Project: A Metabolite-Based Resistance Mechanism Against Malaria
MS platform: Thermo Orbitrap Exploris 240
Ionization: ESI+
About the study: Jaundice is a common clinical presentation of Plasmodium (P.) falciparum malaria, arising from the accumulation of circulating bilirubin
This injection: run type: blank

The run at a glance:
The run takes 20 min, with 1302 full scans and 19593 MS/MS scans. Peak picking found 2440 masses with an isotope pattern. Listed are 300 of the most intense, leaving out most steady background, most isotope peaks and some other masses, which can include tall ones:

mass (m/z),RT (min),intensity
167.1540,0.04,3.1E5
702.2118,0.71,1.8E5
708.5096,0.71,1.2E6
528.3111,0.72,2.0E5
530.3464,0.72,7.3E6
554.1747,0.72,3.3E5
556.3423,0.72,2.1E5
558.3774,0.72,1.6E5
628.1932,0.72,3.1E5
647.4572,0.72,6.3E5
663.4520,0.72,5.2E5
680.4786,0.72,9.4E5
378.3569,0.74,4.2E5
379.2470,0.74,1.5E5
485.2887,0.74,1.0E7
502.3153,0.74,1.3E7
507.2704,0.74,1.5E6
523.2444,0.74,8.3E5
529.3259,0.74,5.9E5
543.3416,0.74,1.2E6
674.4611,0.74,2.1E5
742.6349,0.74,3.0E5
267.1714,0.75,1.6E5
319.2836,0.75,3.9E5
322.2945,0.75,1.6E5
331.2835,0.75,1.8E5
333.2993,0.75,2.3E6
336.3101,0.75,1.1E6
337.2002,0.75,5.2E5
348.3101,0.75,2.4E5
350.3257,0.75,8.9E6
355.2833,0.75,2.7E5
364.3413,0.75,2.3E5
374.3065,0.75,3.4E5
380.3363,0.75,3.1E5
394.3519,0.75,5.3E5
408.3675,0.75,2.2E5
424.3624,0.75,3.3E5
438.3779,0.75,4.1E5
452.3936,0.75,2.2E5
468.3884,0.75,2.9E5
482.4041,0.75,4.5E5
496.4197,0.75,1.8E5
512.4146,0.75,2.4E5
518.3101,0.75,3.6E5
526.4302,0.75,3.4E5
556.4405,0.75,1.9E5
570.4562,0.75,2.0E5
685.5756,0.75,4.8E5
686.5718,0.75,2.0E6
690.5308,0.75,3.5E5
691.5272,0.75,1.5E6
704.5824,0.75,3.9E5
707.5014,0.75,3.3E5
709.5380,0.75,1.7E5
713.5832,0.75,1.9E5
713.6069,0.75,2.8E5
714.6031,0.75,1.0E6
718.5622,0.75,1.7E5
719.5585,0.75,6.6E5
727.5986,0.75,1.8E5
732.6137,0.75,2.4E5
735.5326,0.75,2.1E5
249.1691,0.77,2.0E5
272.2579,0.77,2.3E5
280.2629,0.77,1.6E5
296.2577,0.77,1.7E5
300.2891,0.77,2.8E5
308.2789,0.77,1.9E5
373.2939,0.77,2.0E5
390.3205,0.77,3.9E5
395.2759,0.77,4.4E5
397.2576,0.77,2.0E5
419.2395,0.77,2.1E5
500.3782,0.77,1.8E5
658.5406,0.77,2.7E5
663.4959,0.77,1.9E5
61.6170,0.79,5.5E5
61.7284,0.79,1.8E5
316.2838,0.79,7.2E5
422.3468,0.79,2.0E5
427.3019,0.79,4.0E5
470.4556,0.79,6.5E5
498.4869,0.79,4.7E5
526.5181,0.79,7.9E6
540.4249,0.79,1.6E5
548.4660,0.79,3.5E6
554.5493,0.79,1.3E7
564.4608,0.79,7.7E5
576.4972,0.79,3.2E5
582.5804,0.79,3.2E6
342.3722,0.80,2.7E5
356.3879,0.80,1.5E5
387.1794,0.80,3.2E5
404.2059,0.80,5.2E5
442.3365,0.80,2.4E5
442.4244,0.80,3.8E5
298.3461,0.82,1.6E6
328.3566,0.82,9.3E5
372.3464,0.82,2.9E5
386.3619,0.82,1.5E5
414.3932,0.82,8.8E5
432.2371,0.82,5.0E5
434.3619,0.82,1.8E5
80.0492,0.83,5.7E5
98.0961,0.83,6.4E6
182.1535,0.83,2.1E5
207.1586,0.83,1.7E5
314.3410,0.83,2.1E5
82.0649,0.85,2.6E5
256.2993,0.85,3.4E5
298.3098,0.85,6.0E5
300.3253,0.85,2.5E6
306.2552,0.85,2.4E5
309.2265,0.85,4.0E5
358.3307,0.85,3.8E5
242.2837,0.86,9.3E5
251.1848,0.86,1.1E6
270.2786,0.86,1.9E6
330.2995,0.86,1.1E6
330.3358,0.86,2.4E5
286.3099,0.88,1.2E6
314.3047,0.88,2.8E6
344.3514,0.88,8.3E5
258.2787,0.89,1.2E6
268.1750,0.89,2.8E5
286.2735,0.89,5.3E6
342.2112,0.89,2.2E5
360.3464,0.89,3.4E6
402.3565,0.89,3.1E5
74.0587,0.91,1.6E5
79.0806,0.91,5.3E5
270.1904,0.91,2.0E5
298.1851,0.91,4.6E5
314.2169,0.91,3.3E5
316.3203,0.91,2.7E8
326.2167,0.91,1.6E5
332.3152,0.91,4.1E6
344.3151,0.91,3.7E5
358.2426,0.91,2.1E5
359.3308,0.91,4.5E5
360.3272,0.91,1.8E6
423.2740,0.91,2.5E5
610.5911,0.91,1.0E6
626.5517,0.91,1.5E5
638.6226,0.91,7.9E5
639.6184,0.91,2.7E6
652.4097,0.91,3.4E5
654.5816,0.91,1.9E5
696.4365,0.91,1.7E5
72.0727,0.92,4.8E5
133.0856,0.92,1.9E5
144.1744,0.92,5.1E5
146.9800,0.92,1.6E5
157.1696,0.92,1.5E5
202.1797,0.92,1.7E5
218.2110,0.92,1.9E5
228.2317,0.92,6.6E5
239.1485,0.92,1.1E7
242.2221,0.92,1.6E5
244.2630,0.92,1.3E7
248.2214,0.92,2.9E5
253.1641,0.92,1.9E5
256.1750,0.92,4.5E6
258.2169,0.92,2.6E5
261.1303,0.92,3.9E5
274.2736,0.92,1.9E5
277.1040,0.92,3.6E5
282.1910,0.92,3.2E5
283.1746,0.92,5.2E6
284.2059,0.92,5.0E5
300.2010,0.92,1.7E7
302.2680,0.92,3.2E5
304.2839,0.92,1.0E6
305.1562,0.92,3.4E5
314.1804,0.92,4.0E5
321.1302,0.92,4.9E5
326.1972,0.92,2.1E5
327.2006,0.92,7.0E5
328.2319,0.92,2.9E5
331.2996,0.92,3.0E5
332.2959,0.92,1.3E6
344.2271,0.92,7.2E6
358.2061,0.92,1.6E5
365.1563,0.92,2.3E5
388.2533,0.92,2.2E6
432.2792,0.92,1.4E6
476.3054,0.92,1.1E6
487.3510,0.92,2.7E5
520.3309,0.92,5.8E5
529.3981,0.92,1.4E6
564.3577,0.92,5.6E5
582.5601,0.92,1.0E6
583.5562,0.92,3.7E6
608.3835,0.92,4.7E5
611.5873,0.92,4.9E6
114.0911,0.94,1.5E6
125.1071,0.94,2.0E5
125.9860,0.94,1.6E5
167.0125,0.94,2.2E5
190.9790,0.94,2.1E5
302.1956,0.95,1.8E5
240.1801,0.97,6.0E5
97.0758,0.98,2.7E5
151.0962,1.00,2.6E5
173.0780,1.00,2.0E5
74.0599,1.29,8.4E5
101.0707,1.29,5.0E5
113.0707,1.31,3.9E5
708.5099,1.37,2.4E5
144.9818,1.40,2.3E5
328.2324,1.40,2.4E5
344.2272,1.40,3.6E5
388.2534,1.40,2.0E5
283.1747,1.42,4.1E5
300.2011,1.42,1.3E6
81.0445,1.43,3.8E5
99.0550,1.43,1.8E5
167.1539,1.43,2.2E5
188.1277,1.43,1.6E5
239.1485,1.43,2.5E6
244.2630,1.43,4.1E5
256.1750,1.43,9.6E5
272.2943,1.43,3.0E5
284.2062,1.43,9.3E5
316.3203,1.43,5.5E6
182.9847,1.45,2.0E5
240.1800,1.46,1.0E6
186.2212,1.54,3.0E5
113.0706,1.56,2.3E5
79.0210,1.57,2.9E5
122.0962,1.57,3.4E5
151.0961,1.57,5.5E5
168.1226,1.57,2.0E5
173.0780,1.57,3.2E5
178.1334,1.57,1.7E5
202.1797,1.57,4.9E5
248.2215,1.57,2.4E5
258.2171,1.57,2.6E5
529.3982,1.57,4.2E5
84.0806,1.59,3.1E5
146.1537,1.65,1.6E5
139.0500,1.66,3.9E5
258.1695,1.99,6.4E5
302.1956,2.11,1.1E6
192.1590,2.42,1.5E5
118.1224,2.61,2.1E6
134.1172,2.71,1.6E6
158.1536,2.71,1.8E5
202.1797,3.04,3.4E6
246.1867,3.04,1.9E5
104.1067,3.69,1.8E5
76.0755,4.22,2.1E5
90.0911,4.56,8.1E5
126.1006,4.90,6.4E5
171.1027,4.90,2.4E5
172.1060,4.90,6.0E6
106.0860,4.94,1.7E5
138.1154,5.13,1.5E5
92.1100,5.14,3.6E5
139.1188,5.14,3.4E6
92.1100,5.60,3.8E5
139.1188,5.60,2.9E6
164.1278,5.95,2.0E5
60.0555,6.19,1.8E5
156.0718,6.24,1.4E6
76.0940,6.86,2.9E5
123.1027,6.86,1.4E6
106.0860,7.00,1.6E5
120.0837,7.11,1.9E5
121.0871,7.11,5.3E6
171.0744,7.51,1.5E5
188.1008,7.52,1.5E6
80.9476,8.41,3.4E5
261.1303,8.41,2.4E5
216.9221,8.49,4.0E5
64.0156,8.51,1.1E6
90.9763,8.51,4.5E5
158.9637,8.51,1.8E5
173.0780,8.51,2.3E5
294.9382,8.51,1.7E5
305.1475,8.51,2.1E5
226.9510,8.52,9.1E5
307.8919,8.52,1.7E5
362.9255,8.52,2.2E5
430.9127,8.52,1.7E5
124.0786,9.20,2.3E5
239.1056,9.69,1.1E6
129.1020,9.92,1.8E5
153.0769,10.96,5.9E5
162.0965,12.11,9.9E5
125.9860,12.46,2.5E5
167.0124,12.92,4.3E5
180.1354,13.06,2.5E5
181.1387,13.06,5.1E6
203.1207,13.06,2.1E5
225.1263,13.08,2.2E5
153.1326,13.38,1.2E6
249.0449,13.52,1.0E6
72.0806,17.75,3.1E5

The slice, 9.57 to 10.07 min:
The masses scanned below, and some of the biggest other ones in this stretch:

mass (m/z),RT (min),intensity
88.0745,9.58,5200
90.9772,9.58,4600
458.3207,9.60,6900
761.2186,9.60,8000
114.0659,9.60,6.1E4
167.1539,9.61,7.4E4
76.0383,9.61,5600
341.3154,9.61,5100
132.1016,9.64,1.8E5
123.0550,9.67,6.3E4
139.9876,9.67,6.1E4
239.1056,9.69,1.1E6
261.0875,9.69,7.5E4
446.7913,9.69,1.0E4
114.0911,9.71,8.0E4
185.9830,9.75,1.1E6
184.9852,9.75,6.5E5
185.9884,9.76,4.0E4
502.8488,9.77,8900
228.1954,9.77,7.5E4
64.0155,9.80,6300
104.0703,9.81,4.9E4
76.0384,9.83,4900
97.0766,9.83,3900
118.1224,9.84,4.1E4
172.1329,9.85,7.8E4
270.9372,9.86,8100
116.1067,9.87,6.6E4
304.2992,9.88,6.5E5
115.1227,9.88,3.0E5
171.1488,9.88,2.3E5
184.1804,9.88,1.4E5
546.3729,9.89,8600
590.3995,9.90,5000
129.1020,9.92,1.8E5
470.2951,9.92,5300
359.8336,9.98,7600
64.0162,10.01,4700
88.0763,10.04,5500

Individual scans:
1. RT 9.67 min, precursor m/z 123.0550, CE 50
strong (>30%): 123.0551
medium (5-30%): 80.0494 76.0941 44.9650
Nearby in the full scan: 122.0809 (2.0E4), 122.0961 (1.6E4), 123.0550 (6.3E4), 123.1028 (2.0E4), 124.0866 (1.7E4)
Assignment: Ion C6H7N2O+, likely [M+H]+ of C6H6N2O; structure open.

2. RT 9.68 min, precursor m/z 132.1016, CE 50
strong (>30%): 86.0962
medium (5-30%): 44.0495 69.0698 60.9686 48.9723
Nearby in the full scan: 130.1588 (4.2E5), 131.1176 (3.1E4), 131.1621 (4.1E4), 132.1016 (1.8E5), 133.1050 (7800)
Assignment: Ion C6H14NO2+, likely [M+H]+ of C6H13NO2; structure open. Confidence 0.74. Likely class: Carboxylic acids and derivatives.
Chance of each structure for C6H13NO2 [M+H]+: Leucine, CC(C)CC(N)C(=O)O: 26% | something else: 74%
Assigned peaks: 86.0962 C5H12N+ | 69.0698 C5H9+ | 44.0495 C2H6N+

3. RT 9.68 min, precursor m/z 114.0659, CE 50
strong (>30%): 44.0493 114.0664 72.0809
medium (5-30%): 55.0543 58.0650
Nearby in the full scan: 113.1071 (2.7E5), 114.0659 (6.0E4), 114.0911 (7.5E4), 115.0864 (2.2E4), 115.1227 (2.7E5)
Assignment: Ion C4H8N3O+, likely [M+H]+ of C4H7N3O; structure open. Confidence 0.88. The spectrum may be mixed.
Assigned peaks: 114.0664 C4H8N3O+ (precursor) | 58.0650 C3H8N+ | 44.0493 C2H6N+

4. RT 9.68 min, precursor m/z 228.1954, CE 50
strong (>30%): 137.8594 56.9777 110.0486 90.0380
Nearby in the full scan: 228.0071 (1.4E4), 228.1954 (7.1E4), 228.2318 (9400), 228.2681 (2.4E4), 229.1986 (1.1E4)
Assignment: Best ion formula, uncertain: C13H26NO2+. Some main peaks are unassigned, so the spectrum may be mixed.

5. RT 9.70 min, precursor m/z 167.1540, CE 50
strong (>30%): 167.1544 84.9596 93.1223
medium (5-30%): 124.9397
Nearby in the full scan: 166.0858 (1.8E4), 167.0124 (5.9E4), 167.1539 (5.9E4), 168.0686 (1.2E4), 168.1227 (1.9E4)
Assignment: Composition C10H19N2+; not identified further. This ion alone may not settle the call. Some main peaks are unassigned, so the spectrum may be mixed. The spectrum may be mixed.

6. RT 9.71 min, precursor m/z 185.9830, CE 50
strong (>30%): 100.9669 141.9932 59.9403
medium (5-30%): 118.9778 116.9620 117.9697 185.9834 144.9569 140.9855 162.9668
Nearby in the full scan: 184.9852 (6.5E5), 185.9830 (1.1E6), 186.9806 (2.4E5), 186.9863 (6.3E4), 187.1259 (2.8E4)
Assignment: Likely inorganic or metal-containing ion. Confidence 0.80.

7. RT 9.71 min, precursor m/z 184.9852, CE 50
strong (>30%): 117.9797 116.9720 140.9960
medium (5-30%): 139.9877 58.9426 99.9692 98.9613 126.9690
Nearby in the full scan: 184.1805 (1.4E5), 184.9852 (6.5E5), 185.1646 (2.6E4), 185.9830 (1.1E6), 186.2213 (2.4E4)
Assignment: Likely inorganic or metal-containing ion. Confidence 0.80.

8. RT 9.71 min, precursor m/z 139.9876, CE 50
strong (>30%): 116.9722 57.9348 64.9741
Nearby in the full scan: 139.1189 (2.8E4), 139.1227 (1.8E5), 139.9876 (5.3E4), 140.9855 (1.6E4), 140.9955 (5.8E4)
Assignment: Likely inorganic or metal-containing ion. This scan alone may not settle the call. Confidence 0.78.

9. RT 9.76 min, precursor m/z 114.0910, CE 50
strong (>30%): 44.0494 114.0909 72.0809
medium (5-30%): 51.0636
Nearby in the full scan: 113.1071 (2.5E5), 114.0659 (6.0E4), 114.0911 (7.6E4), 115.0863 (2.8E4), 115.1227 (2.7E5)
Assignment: Ion C6H12NO+, likely [M+H]+ of C6H11NO; structure open. Confidence 0.71. The spectrum may be mixed.
Chance of each structure for C6H11NO [M+H]+: 1-(2,3-dimethylaziridin-1-yl)ethanone, CC(=O)N1C(C)C1C: 9% | 1-(2,2-dimethylaziridin-1-yl)ethanone, CC(=O)N1CC1(C)C: 5% | N-acetylpyrrolidine, CC(=O)N1CCCC1: 4% | something else: 82%
Assigned peaks: 114.0909 C6H12NO+ (precursor) | 72.0809 C4H10N+ | 44.0494 C2H6N+

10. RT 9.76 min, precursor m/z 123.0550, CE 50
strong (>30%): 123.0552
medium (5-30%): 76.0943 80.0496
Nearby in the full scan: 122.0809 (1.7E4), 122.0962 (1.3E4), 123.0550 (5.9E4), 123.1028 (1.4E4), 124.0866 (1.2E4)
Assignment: Composition C6H7N2O+; not identified further. This scan alone may not settle the call.

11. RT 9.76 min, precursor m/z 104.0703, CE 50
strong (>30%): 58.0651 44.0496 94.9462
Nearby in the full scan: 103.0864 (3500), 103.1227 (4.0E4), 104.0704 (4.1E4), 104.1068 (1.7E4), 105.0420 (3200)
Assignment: Ion C4H10NO2+, likely [M+H]+ of C4H9NO2; structure open. Confidence 0.73.
Chance of each structure for C4H9NO2 [M+H]+: Dimethylglycine, CN(C)CC(=O)O: 26% | N-Ethylglycine, CCNCC(=O)O: 5% | something else: 69%
Assigned peaks: 58.0651 C3H8N+ | 44.0496 C2H6N+

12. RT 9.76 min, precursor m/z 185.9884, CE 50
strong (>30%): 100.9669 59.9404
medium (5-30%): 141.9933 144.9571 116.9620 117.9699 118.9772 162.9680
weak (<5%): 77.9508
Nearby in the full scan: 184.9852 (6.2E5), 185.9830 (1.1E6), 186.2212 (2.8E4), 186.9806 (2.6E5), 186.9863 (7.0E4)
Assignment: Likely inorganic or metal-containing ion. Confidence 0.80. The spectrum may be mixed.

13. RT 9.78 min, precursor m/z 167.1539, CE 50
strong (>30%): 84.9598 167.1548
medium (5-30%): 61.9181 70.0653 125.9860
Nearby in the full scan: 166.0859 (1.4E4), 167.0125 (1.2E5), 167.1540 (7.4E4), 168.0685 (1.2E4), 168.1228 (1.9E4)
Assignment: Best ion formula, uncertain: C10H19N2+. This scan alone may not settle the call. Some main peaks are unassigned, so the spectrum may be mixed. The spectrum may be mixed.

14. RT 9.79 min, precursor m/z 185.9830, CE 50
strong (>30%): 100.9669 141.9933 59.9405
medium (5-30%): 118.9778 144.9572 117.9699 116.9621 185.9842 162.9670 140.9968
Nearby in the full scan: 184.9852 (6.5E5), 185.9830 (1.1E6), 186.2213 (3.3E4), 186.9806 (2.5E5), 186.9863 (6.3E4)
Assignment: Likely inorganic or metal-containing ion. Confidence 0.80.

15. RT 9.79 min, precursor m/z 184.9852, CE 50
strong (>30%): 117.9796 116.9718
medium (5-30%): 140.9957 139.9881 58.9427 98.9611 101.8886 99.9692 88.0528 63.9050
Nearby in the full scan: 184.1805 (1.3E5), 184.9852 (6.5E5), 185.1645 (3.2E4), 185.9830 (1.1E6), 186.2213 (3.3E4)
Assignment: Likely inorganic or metal-containing ion. Confidence 0.80.

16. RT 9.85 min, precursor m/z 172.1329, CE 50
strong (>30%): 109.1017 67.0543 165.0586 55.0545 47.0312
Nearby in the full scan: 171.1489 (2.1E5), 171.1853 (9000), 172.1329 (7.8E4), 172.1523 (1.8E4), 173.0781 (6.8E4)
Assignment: Composition C9H18NO2+; not identified further. Confidence 1.00.
Assigned peaks: 109.1017 C8H13+ | 67.0543 C5H7+ | 55.0545 C4H7+

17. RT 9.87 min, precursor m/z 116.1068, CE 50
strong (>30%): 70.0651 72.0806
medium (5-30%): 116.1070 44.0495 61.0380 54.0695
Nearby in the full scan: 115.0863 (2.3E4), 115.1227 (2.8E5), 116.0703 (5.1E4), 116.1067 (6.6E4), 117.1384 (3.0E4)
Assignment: Composition C6H14NO+; not identified further. Confidence 1.00.
Assigned peaks: 116.1070 C6H14NO+ (precursor) | 72.0806 C4H10N+ | 70.0651 C4H8N+ | 44.0495 C2H6N+

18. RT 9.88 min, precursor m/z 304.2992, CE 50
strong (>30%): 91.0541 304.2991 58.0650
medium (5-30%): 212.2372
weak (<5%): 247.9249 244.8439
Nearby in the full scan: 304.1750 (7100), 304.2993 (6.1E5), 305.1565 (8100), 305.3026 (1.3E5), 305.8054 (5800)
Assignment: Benzododecinium, CCCCCCCCCCCC[N+](C)(C)Cc1ccccc1 or a close isomer (C21H38N, [M]+). Confidence 0.97. Likely class: Benzene and substituted derivatives.
Assigned peaks: 304.2991 C21H38N+ (precursor) | 212.2372 C14H30N+ | 91.0541 C7H7+ | 58.0650 C3H8N+

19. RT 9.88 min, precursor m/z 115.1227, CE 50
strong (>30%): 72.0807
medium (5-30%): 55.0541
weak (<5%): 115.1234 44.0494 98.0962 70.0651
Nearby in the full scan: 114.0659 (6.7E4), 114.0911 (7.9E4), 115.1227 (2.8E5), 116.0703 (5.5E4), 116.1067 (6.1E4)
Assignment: Ion C6H15N2+, likely [M+H]+ of C6H14N2; structure open. Confidence 0.74.
Chance of each structure for C6H14N2 [M+H]+: 2,4,5-trimethylimidazolidine, CC1NC(C)C(C)N1: 5% | 2-methyl-1,3-diazepane, CC1NCCCCN1: 4% | N'-ethenylbutane-1,4-diamine, C=CNCCCCN: 4% | 2-(aziridin-1-yl)-2-methylpropan-1-amine, CC(C)(CN)N1CC1: 3% | something else: 84%
Assigned peaks: 115.1234 C6H15N2+ (precursor) | 98.0962 C6H12N+ | 72.0807 C4H10N+ | 55.0541 C4H7+ | 44.0494 C2H6N+

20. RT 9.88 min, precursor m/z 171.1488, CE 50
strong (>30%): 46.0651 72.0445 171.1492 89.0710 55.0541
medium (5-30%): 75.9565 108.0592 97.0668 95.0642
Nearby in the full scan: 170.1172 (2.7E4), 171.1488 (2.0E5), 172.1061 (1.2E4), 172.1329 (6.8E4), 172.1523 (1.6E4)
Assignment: Ion C9H19N2O+, likely [M+H]+ of C9H18N2O; structure open. Confidence 0.96. Likely class: Organic carbonic acids and derivatives.
Chance of each structure for C9H18N2O [M+H]+: 3-Cyclohexyl-1,1-dimethylurea, CN(C)C(=O)NC1CCCCC1: 30% | something else: 70%
Assigned peaks: 171.1492 C9H19N2O+ (precursor) | 89.0710 C3H9N2O+ | 72.0445 C3H6NO+ | 55.0541 C4H7+ | 46.0651 C2H8N+

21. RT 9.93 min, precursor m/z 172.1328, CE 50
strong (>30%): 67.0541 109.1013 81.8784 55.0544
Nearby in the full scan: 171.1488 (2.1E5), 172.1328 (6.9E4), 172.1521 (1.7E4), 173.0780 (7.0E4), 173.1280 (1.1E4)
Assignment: Composition C9H18NO2+; not identified further. Confidence 1.00.
Assigned peaks: 109.1013 C8H13+ | 67.0541 C5H7+ | 55.0544 C4H7+

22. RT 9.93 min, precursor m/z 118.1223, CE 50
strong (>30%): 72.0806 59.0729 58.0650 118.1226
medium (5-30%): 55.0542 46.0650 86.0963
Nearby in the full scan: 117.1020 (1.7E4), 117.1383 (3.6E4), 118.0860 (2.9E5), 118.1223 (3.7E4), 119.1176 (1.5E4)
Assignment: Composition C6H16NO+; not identified further. Confidence 1.00. Likely class: Organonitrogen compounds.
Chance of each structure for C6H16NO [M]+: 2-methylcholine, CC(O)C[N+](C)(C)C: 10% | something else: 90%
Assigned peaks: 118.1226 C6H16NO+ (precursor) | 86.0963 C5H12N+ | 72.0806 C4H10N+ | 58.0650 C3H8N+ | 55.0542 C4H7+ | 46.0650 C2H8N+

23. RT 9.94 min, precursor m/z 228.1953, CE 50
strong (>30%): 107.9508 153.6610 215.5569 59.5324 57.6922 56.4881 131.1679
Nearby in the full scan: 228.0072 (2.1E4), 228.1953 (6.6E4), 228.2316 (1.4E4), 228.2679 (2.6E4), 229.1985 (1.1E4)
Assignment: Composition C13H26NO2+; not identified further. This scan alone may not settle the call. Some main peaks are unassigned, so the spectrum may be mixed.

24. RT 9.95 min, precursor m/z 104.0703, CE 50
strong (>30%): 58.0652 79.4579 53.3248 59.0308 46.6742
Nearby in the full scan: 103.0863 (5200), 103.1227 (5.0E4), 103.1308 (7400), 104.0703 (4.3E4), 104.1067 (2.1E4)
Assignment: Composition C4H10NO2+; not identified further. This scan alone may not settle the call.

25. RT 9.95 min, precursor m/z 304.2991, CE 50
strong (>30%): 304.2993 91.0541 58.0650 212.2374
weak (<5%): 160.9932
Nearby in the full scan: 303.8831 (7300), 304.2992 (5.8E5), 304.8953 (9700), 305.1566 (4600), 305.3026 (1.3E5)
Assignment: Benzododecinium, CCCCCCCCCCCC[N+](C)(C)Cc1ccccc1 or a close isomer (C21H38N, [M]+). Confidence 0.97.
Assigned peaks: 304.2993 C21H38N+ (precursor) | 212.2374 C14H30N+ | 91.0541 C7H7+ | 58.0650 C3H8N+

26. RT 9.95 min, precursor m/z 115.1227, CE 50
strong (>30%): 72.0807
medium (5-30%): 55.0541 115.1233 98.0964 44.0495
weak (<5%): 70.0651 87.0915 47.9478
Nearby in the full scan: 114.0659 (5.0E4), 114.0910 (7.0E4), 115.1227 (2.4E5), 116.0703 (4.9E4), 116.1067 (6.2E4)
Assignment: Ion C6H15N2+, likely [M+H]+ of C6H14N2; structure open. Confidence 0.74.
Chance of each structure for C6H14N2 [M+H]+: 2,4,5-trimethylimidazolidine, CC1NC(C)C(C)N1: 5% | 2-methyl-1,3-diazepane, CC1NCCCCN1: 4% | N'-ethenylbutane-1,4-diamine, C=CNCCCCN: 4% | 2-(aziridin-1-yl)-2-methylpropan-1-amine, CC(C)(CN)N1CC1: 3% | something else: 84%
Assigned peaks: 115.1233 C6H15N2+ (precursor) | 98.0964 C6H12N+ | 72.0807 C4H10N+ | 70.0651 C4H8N+ | 55.0541 C4H7+ | 44.0495 C2H6N+

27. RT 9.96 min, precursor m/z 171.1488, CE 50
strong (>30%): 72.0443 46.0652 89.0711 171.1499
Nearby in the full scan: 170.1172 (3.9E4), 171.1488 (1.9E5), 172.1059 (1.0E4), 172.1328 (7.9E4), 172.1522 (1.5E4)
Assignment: Best structure, with high confidence: 3-Cyclohexyl-1,1-dimethylurea, CN(C)C(=O)NC1CCCCC1 (C9H18N2O, [M+H]+). Confidence 0.90. Likely class: Organic carbonic acids and derivatives.
Chance of each structure for C9H18N2O [M+H]+: 3-Cyclohexyl-1,1-dimethylurea, CN(C)C(=O)NC1CCCCC1: 90% | something else: 10%
Assigned peaks: 171.1499 C9H19N2O+ (precursor) | 89.0711 C3H9N2O+ | 72.0443 C3H6NO+ | 46.0652 C2H8N+

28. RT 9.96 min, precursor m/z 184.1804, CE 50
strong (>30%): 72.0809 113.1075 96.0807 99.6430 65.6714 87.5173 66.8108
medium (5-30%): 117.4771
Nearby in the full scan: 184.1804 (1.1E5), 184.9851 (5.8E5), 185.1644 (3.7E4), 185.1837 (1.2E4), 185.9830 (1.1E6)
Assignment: Composition C10H22N3+; not identified further. Confidence 1.00.
Assigned peaks: 113.1075 C6H13N2+ | 96.0807 C6H10N+ | 72.0809 C4H10N+

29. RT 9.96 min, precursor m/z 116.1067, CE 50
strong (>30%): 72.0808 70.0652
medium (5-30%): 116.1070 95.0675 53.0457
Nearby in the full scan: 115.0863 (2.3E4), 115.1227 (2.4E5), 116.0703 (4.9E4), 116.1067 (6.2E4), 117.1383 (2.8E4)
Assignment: Composition C6H14NO+; not identified further. Confidence 1.00.
Assigned peaks: 116.1070 C6H14NO+ (precursor) | 72.0808 C4H10N+ | 70.0652 C4H8N+

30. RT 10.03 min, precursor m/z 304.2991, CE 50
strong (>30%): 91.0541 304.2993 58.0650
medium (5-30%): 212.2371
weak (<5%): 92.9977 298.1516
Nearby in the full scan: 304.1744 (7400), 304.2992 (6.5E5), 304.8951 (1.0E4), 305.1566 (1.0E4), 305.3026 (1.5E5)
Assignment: Benzododecinium, CCCCCCCCCCCC[N+](C)(C)Cc1ccccc1 or a close isomer (C21H38N, [M]+). Confidence 0.97.
Assigned peaks: 304.2993 C21H38N+ (precursor) | 212.2371 C14H30N+ | 91.0541 C7H7+ | 58.0650 C3H8N+

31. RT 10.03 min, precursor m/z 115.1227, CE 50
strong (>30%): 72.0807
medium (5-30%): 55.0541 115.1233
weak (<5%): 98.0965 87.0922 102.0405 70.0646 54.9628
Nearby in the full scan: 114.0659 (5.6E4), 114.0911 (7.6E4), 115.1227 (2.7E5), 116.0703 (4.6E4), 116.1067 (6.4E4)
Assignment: Ion C6H15N2+, likely [M+H]+ of C6H14N2; structure open. Confidence 0.74.
Chance of each structure for C6H14N2 [M+H]+: 2,4,5-trimethylimidazolidine, CC1NC(C)C(C)N1: 5% | 2-methyl-1,3-diazepane, CC1NCCCCN1: 4% | N'-ethenylbutane-1,4-diamine, C=CNCCCCN: 4% | 2-(aziridin-1-yl)-2-methylpropan-1-amine, CC(C)(CN)N1CC1: 3% | something else: 84%
Assigned peaks: 115.1233 C6H15N2+ (precursor) | 98.0965 C6H12N+ | 72.0807 C4H10N+ | 55.0541 C4H7+

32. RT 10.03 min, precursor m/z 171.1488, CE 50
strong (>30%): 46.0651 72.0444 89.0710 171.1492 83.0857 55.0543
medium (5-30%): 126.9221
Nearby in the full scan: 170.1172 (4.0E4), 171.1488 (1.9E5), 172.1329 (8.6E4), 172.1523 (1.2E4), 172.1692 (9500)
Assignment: Best structure, with high confidence: 3-Cyclohexyl-1,1-dimethylurea, CN(C)C(=O)NC1CCCCC1 (C9H18N2O, [M+H]+). Confidence 0.92. Likely class: Organic carbonic acids and derivatives.
Chance of each structure for C9H18N2O [M+H]+: 3-Cyclohexyl-1,1-dimethylurea, CN(C)C(=O)NC1CCCCC1: 92% | something else: 8%
Assigned peaks: 171.1492 C9H19N2O+ (precursor) | 89.0710 C3H9N2O+ | 83.0857 C6H11+ | 72.0444 C3H6NO+ | 55.0543 C4H7+ | 46.0651 C2H8N+

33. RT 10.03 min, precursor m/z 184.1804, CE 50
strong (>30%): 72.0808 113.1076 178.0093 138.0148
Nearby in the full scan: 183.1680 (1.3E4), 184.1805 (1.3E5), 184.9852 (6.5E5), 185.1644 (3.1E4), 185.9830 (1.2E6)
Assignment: Composition C10H22N3+; not identified further. Confidence 0.96.
Assigned peaks: 113.1076 C6H13N2+ | 72.0808 C4H10N+

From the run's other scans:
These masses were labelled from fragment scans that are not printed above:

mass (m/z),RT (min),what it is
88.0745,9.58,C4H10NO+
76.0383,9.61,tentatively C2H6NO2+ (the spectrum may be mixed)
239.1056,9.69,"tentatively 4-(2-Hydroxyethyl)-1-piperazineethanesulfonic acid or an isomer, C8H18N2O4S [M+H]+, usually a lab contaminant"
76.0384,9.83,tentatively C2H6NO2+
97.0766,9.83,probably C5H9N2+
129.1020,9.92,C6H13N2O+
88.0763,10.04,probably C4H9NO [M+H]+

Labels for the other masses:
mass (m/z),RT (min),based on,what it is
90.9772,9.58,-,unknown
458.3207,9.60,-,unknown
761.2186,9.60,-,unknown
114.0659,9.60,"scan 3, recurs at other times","probably C4H7N3O [M+H]+ (the spectrum may be mixed) (perhaps background, or a peak's tail)"
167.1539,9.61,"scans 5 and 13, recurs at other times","probably C10H19N2+ (the spectrum may be mixed) (perhaps background, or a peak's tail)"
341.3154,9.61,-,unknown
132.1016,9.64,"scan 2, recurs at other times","probably C6H13NO2 [M+H]+ (perhaps background, or a peak's tail)"
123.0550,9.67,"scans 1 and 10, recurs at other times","probably C6H6N2O [M+H]+ (perhaps background, or a peak's tail)"
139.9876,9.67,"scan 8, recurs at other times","probably an inorganic or metal-containing ion (perhaps background, or a peak's tail)"
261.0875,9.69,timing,"probably [M+Na]+ of the molecule that gives 239.1056 (C8H18N2O4S), usually a lab contaminant"
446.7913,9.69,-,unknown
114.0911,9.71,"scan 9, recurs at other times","probably C6H11NO [M+H]+ (the spectrum may be mixed) (perhaps background, or a peak's tail)"
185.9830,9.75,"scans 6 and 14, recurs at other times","probably an inorganic or metal-containing ion (perhaps background, or a peak's tail)"
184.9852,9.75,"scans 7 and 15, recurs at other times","probably an inorganic or metal-containing ion (perhaps background, or a peak's tail)"
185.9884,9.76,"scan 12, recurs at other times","probably an inorganic or metal-containing ion (perhaps background, or a peak's tail)"
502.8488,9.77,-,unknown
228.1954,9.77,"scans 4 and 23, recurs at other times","tentatively C13H26NO2+ (the spectrum may be mixed) (perhaps background, or a peak's tail)"
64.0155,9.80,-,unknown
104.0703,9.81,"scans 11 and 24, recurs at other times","probably C4H9NO2 [M+H]+ (perhaps background, or a peak's tail)"
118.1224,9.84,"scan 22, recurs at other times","C6H16NO+ (perhaps background, or a peak's tail)"
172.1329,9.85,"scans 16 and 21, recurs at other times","C9H18NO2+ (perhaps background, or a peak's tail)"
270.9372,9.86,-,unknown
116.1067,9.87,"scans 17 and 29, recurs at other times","C6H14NO+ (perhaps background, or a peak's tail)"
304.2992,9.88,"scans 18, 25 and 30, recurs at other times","Benzododecinium or an isomer, C21H38N [M]+, usually a lab contaminant (perhaps background, or a peak's tail)"
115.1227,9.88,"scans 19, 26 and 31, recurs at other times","probably C6H14N2 [M+H]+ (perhaps background, or a peak's tail)"
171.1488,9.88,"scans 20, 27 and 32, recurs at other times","3-Cyclohexyl-1,1-dimethylurea, C9H18N2O [M+H]+ (perhaps background, or a peak's tail)"
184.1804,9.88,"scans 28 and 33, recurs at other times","C10H22N3+ (perhaps background, or a peak's tail)"
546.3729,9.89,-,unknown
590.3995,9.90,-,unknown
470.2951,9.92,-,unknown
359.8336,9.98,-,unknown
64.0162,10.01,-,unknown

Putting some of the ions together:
- At 9.69 min, 2 masses probably come from one molecule, tentatively 4-(2-Hydroxyethyl)-1-piperazineethanesulfonic acid or an isomer (C8H18N2O4S), usually a lab contaminant: 239.1056 [M+H]+ and 261.0875 [M+Na]+.